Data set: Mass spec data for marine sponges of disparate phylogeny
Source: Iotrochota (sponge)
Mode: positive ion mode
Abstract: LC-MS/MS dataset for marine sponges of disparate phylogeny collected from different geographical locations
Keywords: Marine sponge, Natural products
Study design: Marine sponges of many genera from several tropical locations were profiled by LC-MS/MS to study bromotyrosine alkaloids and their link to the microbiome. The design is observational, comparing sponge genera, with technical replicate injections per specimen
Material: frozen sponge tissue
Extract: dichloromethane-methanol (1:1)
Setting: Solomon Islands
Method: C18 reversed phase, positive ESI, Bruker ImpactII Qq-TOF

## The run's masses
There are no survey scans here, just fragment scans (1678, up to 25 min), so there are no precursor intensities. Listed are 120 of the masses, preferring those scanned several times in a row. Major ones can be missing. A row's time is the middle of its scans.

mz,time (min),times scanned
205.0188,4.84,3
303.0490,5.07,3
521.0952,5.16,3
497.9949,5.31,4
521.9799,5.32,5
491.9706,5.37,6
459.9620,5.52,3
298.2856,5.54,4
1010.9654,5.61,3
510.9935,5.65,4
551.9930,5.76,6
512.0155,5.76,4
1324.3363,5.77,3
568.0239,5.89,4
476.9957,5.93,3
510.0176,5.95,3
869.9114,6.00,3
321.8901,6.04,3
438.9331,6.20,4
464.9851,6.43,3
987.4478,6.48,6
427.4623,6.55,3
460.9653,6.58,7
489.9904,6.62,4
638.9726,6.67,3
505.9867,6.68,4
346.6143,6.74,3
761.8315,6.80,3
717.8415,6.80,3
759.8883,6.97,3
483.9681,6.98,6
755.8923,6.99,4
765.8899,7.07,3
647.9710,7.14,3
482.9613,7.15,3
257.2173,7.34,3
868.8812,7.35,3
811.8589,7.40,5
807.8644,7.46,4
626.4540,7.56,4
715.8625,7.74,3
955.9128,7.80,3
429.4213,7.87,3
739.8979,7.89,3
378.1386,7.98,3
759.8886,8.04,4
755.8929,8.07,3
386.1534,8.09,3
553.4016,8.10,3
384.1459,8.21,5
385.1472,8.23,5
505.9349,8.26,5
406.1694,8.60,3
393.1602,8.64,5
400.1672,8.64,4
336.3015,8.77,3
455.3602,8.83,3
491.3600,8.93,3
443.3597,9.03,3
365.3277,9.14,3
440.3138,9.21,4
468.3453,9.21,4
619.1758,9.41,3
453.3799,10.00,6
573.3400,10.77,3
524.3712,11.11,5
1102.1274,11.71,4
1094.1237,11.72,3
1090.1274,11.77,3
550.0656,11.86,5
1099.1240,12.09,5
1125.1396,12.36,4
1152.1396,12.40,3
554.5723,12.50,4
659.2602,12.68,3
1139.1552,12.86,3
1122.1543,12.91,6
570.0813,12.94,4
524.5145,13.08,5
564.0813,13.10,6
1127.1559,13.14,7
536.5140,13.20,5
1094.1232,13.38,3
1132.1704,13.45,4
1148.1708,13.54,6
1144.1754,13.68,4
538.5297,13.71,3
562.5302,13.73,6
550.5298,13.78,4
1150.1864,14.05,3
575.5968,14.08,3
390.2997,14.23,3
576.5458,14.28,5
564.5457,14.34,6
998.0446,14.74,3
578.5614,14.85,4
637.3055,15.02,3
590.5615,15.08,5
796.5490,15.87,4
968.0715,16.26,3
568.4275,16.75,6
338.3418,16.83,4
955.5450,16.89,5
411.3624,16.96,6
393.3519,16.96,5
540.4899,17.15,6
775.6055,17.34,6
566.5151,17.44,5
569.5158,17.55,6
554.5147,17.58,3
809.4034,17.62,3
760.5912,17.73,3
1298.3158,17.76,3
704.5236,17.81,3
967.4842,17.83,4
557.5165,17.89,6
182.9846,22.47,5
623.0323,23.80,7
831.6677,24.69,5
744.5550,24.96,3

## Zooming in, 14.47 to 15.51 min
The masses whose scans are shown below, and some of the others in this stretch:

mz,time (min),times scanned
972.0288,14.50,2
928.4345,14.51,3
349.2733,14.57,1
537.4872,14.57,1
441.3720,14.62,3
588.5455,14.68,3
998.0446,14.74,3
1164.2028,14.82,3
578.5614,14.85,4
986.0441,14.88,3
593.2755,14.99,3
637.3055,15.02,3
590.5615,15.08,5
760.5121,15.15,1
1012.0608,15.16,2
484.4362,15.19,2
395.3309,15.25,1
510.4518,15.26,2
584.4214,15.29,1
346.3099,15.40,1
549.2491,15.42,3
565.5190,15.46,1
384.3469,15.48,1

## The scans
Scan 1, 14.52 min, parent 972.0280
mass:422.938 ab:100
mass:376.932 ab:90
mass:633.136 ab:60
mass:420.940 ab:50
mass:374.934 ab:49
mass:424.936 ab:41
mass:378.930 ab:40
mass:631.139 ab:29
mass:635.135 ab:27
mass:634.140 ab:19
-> Unknown.

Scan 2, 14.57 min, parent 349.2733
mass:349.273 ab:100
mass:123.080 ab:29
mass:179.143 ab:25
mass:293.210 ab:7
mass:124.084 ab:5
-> Composition C22H37O3+; not identified further. Estimated probability 0.99.
Peak assignments: 349.273 = C22H37O3+ precursor; 293.210 = C18H29O3+ loss of C4H8; 179.143 = C12H19O+; 123.080 = C8H11O+
Candidates for C22H36O3 [M+H]+, with the chance of each: CCCC=Cc1oc(CCCCCCCCCCC(=O)O)c(C)c1C 0.13; not listed 0.87

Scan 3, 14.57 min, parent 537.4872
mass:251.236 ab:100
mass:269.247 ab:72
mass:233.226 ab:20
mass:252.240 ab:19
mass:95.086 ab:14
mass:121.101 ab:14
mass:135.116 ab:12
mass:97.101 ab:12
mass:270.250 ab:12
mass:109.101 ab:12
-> Composition C34H65O4+; not identified further. Estimated probability 1.00. Likely class: Fatty Acyls.
Peak assignments: 269.247 = C17H33O2+; 251.236 = C17H31O+; 233.226 = C17H29+; 135.116 = C10H15+; 121.101 = C9H13+; 109.101 = C8H13+; 97.101 = C7H13+; 95.086 = C7H11+

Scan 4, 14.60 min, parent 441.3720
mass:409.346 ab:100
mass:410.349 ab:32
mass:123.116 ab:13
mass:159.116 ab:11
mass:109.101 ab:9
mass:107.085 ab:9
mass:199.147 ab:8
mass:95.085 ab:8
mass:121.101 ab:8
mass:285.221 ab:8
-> Composition C30H49O2+; not identified further. Estimated probability 0.99.
Peak assignments: 409.346 = C29H45O+ loss of CH4O; 285.221 = C20H29O+; 199.147 = C15H19+; 159.116 = C12H15+; 123.116 = C9H15+; 121.101 = C9H13+; 109.101 = C8H13+; 107.085 = C8H11+; 95.085 = C7H11+

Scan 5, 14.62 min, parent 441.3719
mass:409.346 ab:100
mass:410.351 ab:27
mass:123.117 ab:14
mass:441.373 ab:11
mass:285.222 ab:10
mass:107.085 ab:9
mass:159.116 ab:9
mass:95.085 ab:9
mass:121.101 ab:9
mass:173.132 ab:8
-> Composition C30H49O2+; not identified further. Estimated probability 0.99.
Peak assignments: 441.373 = C30H49O2+ precursor; 409.346 = C29H45O+ loss of CH4O; 285.222 = C20H29O+; 173.132 = C13H17+; 159.116 = C12H15+; 123.117 = C9H15+; 121.101 = C9H13+; 107.085 = C8H11+; 95.085 = C7H11+

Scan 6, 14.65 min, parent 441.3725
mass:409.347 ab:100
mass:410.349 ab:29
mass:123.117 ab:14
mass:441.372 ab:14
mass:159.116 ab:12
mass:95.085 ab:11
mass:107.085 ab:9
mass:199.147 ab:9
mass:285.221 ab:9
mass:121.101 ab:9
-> Composition C30H49O2+; not identified further. Estimated probability 0.99.
Peak assignments: 441.372 = C30H49O2+ precursor; 409.347 = C29H45O+ loss of CH4O; 285.221 = C20H29O+; 199.147 = C15H19+; 159.116 = C12H15+; 123.117 = C9H15+; 121.101 = C9H13+; 107.085 = C8H11+; 95.085 = C7H11+

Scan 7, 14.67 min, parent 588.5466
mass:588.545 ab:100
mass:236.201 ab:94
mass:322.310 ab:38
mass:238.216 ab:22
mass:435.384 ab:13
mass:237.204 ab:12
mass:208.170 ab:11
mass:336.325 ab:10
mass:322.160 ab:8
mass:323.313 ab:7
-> Candidate ion formulas, none certain: C37H70N3O2+ 0.23.

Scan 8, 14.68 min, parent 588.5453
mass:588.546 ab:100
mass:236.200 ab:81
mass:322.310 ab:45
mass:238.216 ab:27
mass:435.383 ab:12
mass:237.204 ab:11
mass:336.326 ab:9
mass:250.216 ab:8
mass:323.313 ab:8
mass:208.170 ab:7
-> Candidate ion formulas, none certain: C37H70N3O2+ 0.23.

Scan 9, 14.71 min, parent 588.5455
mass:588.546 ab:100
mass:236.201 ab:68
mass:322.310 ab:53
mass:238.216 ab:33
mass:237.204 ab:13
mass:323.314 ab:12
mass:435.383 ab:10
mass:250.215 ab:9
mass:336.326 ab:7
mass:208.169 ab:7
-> Candidate ion formulas, none certain: C37H70N3O2+ 0.24.

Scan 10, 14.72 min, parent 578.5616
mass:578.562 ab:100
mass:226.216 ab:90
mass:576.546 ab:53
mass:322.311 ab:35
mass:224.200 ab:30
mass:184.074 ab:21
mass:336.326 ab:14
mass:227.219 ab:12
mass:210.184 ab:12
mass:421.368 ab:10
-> Candidate ion formulas, none certain: C36H72N3O2+ 0.09.

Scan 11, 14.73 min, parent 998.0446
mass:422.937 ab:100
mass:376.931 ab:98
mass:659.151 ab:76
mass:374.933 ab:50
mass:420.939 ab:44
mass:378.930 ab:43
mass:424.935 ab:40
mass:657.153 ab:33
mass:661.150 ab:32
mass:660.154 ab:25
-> Unknown.

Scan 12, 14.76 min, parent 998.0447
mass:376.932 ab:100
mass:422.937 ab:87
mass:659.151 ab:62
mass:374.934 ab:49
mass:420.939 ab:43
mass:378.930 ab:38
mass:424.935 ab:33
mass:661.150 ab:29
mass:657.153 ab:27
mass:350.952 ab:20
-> Unknown.

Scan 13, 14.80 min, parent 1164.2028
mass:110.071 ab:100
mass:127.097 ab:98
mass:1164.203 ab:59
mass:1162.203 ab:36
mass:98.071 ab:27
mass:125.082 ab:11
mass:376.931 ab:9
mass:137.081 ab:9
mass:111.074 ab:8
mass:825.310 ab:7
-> By mass alone: 127.097 C5H11N4+, 125.082 C5H9N4+, 110.071 C5H8N3+, 98.071 C4H8N3+.

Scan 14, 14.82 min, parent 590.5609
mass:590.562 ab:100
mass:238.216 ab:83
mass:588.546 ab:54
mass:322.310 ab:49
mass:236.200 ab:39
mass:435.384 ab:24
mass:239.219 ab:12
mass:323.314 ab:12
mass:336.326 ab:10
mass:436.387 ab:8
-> Candidate ion formulas, none certain: C37H72N3O2+ 0.16.

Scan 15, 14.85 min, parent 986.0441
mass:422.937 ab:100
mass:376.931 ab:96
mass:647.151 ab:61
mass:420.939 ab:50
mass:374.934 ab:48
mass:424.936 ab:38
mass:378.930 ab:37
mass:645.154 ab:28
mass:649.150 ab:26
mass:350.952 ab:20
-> Unknown.

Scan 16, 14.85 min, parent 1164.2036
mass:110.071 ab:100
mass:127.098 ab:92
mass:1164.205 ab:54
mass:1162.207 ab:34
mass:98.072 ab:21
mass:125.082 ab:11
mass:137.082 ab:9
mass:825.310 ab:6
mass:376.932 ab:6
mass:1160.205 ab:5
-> By mass alone: 127.098 C5H11N4+, 110.071 C5H8N3+.

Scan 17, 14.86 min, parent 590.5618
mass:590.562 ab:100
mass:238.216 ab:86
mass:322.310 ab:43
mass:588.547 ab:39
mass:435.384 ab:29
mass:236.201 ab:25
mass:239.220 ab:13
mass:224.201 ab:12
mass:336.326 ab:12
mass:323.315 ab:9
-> Candidate ion formulas, none certain: C37H72N3O2+ 0.31.

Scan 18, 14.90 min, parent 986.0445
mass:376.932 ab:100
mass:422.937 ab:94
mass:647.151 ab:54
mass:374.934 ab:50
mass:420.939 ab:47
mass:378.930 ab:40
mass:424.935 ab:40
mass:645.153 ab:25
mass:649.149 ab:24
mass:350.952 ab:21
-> Unassigned.

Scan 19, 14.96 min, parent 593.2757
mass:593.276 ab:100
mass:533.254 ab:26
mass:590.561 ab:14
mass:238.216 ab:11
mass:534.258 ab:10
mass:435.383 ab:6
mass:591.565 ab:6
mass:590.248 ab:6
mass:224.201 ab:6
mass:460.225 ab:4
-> Best ion formula, uncertain: C35H37N4O5+.

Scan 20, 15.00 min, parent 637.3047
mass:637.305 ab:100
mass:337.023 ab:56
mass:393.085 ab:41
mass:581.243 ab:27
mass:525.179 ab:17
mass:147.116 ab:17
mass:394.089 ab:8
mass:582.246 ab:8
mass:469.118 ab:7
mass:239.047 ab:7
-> Best ion formula, uncertain: C33H51O8P2+. Estimated probability 0.58.
Peak assignments: 637.305 = C33H51O8P2+ precursor; 581.243 = C29H43O8P2+ loss of C4H8; 525.179 = C25H35O8P2+; 469.118 = C21H27O8P2+; 393.085 = C15H23O8P2+; 337.023 = C11H15O8P2+; 239.047 = C11H12O4P+; 147.116 = C11H15+
Candidates for C33H50O8P2 [M+H]+, with the chance of each: CC(C)(C)c1ccc(OP2(=O)OCC3(CO2)COP(=O)(Oc2ccc(C(C)(C)C)cc2C(C)(C)C)OC3)c(C(C)(C)C)c1 0.47; not listed 0.53

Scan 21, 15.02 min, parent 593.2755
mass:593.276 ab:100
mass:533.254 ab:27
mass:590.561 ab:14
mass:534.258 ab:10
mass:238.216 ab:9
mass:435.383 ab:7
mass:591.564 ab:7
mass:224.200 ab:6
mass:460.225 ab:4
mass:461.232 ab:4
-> Best ion formula, uncertain: C35H37N4O5+.

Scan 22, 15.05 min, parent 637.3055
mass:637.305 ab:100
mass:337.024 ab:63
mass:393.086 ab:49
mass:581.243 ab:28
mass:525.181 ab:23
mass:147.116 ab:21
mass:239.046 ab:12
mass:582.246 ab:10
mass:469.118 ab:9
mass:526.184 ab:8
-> Best ion formula, uncertain: C33H51O8P2+. Estimated probability 0.58.
Peak assignments: 637.305 = C33H51O8P2+ precursor; 581.243 = C29H43O8P2+ loss of C4H8; 525.181 = C25H35O8P2+; 469.118 = C21H27O8P2+; 393.086 = C15H23O8P2+; 239.046 = C11H12O4P+; 147.116 = C11H15+
Candidates for C33H50O8P2 [M+H]+, with the chance of each: CC(C)(C)c1ccc(OP2(=O)OCC3(CO2)COP(=O)(Oc2ccc(C(C)(C)C)cc2C(C)(C)C)OC3)c(C(C)(C)C)c1 0.47; not listed 0.53

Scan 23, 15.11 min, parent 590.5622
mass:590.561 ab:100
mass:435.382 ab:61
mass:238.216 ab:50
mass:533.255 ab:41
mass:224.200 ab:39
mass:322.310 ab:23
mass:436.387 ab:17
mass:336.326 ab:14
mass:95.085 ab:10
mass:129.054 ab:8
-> By mass alone: 95.085 C7H11+.

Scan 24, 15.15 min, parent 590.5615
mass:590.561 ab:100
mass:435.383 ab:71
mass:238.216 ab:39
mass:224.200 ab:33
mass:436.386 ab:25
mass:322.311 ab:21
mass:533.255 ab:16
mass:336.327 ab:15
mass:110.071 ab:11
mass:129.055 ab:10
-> By mass alone: 129.055 C6H9O3+, 110.071 C5H8N3+.

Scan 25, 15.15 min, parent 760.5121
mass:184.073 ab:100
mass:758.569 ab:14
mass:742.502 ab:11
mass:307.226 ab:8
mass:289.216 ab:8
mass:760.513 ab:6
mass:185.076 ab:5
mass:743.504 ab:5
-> [M+H]+ of PS 34:2, C40H74NO10P. Estimated probability 0.95.
Peak assignments: 760.513 = C40H75NO10P+ precursor; 742.502 = C40H73NO9P+ loss of H2O; 307.226 = C19H31O3+; 289.216 = C19H29O2+; 184.073 = C5H15NO4P+

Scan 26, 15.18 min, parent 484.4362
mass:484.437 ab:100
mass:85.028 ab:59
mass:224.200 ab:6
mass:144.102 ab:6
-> Composition C29H58NO4+; not identified further. Estimated probability 0.99. Likely class: Fatty Acyls.
Peak assignments: 484.437 = C29H58NO4+ precursor; 224.200 = C14H26NO+; 144.102 = C7H14NO2+; 85.028 = C4H5O2+

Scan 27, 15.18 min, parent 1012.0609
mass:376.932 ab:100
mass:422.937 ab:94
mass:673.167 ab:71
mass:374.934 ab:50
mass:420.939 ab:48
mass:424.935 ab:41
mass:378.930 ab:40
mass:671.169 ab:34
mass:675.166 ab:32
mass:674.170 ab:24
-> No annotation.

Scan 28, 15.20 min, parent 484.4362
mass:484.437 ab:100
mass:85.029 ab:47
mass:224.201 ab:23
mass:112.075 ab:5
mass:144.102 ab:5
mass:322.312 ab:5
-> Composition C29H58NO4+; not identified further. Estimated probability 0.96. Likely class: Fatty Acyls.
Peak assignments: 484.437 = C29H58NO4+ precursor; 224.201 = C14H26NO+; 144.102 = C7H14NO2+; 112.075 = C6H10NO+; 85.029 = C4H5O2+

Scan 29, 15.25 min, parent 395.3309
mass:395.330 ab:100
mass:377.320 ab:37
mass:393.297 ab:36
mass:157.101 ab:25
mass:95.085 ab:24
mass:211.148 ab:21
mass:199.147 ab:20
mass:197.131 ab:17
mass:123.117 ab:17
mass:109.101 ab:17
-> Composition C28H43O+; not identified further. Estimated probability 1.00. Likely class: Steroids and steroid derivatives.
Peak assignments: 395.330 = C28H43O+ precursor; 377.320 = C28H41+ loss of H2O; 211.148 = C16H19+; 199.147 = C15H19+; 197.131 = C15H17+; 157.101 = C12H13+; 123.117 = C9H15+; 109.101 = C8H13+; 95.085 = C7H11+

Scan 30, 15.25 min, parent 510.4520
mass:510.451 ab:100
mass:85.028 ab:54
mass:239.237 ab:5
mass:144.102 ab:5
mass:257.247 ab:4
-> Likely the lipid CAR 24:1 (C31H60NO4, [M]+). Estimated probability 0.84.
Peak assignments: 510.451 = C31H60NO4+ precursor; 257.247 = C16H33O2+; 239.237 = C16H31O+; 144.102 = C7H14NO2+; 85.028 = C4H5O2+

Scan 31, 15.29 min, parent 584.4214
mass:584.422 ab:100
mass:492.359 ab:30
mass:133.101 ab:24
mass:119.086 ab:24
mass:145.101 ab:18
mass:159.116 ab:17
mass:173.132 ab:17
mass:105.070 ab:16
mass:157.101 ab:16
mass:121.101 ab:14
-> By mass alone: 173.132 C13H17+, 159.116 C12H15+, 157.101 C12H13+, 145.101 C11H13+, 133.101 C10H13+, 121.101 C9H13+, 119.086 C9H11+, 105.070 C8H9+. Candidate ion formulas, none certain: C38H54N3O2+ 0.10.

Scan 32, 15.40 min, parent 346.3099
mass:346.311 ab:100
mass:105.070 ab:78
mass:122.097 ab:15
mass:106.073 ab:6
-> Likely formula C23H39NO ([M+H]+, ion C23H40NO+). Estimated probability 1.00. Likely class: Fatty Acyls.
Peak assignments: 346.311 = C23H40NO+ precursor; 122.097 = C8H12N+; 105.070 = C8H9+
Candidates for C23H39NO [M+H]+, with the chance of each: N-(2-phenylethyl)pentadecanamide, CCCCCCCCCCCCCCC(=O)NCCc1ccccc1 0.05; not listed 0.95

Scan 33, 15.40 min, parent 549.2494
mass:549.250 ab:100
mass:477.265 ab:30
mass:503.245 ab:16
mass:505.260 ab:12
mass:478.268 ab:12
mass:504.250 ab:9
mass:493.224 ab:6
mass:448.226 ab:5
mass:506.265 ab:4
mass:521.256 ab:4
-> [M+H]+ of C33H32N4O4; a weak lead is C=Cc1c(C)c2cc3nc4c5c6nc(cc7[nH]c(cc1[nH]2)c(C)c7CC)C(C)=C6C(=O)OC5(O)C(=O)CCC4C3C or something close to it. Estimated probability 0.50. Likely class: Tetrapyrroles and derivatives.
Peak assignments: 549.250 = C33H33N4O4+ precursor; 521.256 = C32H33N4O3+ loss of CO; 505.260 = C32H33N4O2+ loss of CO2; 504.250 = C32H32N4O2+•; 503.245 = C32H31N4O2+ loss of CH2O2; 493.224 = C30H29N4O3+ loss of C3H4O; 477.265 = C31H33N4O+ loss of C2O3; 448.226 = C31H30NO2+
Candidates for C33H32N4O4 [M+H]+, with the chance of each: C=Cc1c(C)c2cc3nc4c5c6nc(cc7[nH]c(cc1[nH]2)c(C)c7CC)C(C)=C6C(=O)OC5(O)C(=O)CCC4C3C 0.35; C=CC1=C(C)c2cc3[nH]c(c4c5[nH]c(cc6nc(cc1n2)C(C)=C6CC)c(C)c5C(=O)OC4=O)C(CCC=O)C3C (in silico) 0.04; not listed 0.61

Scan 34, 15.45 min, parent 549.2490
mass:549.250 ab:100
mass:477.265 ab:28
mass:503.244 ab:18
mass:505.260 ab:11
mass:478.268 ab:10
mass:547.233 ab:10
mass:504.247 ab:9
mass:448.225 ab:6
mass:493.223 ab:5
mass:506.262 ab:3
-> [M+H]+ of C33H32N4O4; a weak lead is C=Cc1c(C)c2cc3nc4c5c6nc(cc7[nH]c(cc1[nH]2)c(C)c7CC)C(C)=C6C(=O)OC5(O)C(=O)CCC4C3C or something close to it. Estimated probability 0.50. Likely class: Tetrapyrroles and derivatives.
Peak assignments: 549.250 = C33H33N4O4+ precursor; 505.260 = C32H33N4O2+ loss of CO2; 503.244 = C32H31N4O2+ loss of CH2O2; 493.223 = C30H29N4O3+ loss of C3H4O; 477.265 = C31H33N4O+ loss of C2O3
Candidates for C33H32N4O4 [M+H]+, with the chance of each: C=Cc1c(C)c2cc3nc4c5c6nc(cc7[nH]c(cc1[nH]2)c(C)c7CC)C(C)=C6C(=O)OC5(O)C(=O)CCC4C3C 0.35; C=CC1=C(C)c2cc3[nH]c(c4c5[nH]c(cc6nc(cc1n2)C(C)=C6CC)c(C)c5C(=O)OC4=O)C(CCC=O)C3C (in silico) 0.04; not listed 0.61

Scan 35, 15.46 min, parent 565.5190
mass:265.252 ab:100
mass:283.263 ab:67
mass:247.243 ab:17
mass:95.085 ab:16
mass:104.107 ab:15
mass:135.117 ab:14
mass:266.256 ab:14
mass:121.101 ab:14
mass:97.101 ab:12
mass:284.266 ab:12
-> Composition C36H69O4+; not identified further. Estimated probability 1.00.
Peak assignments: 283.263 = C18H35O2+; 265.252 = C18H33O+; 247.243 = C18H31+; 135.117 = C10H15+; 121.101 = C9H13+; 97.101 = C7H13+; 95.085 = C7H11+

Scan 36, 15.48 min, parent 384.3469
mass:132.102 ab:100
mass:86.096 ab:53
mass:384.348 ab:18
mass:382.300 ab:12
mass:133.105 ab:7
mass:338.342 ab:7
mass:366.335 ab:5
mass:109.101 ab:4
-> Likely formula C23H45NO3 ([M+H]+, ion C23H46NO3+). Estimated probability 0.99. Likely class: Carboxylic acids and derivatives.
Peak assignments: 384.348 = C23H46NO3+ precursor; 366.335 = C23H44NO2+ loss of H2O; 338.342 = C22H44NO+ loss of CH2O2; 132.102 = C6H14NO2+; 109.101 = C8H13+; 86.096 = C5H12N+

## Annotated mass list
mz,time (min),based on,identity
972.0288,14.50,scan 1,not assigned
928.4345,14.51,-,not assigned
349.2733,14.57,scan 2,C22H37O3+
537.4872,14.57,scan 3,C34H65O4+
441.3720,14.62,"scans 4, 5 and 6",C30H49O2+
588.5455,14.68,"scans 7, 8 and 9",not assigned
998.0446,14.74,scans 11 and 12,not assigned
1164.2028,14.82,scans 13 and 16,not assigned
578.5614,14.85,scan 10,not assigned
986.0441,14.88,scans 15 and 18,not assigned
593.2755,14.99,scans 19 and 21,tentatively C35H37N4O5+
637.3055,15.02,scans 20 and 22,tentatively C33H51O8P2+
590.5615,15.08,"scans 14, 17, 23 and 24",not assigned
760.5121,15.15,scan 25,"PS 34:2, C40H74NO10P [M+H]+"
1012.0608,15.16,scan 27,not assigned
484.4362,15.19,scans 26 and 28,C29H58NO4+
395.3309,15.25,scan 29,C28H43O+
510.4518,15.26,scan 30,"likely CAR 24:1, C31H60NO4 [M]+"
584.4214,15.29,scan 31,not assigned
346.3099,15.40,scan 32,probably C23H39NO [M+H]+
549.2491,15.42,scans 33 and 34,"tentatively C=Cc1c(C)c2cc3nc4c5c6nc(cc7[nH]c(cc1[nH]2)c(C)c7CC)C(C)=C6C(=O)OC5(O)C(=O)CCC4C3C or an isomer, C33H32N4O4 [M+H]+"
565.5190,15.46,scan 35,C36H69O4+
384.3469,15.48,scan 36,probably C23H45NO3 [M+H]+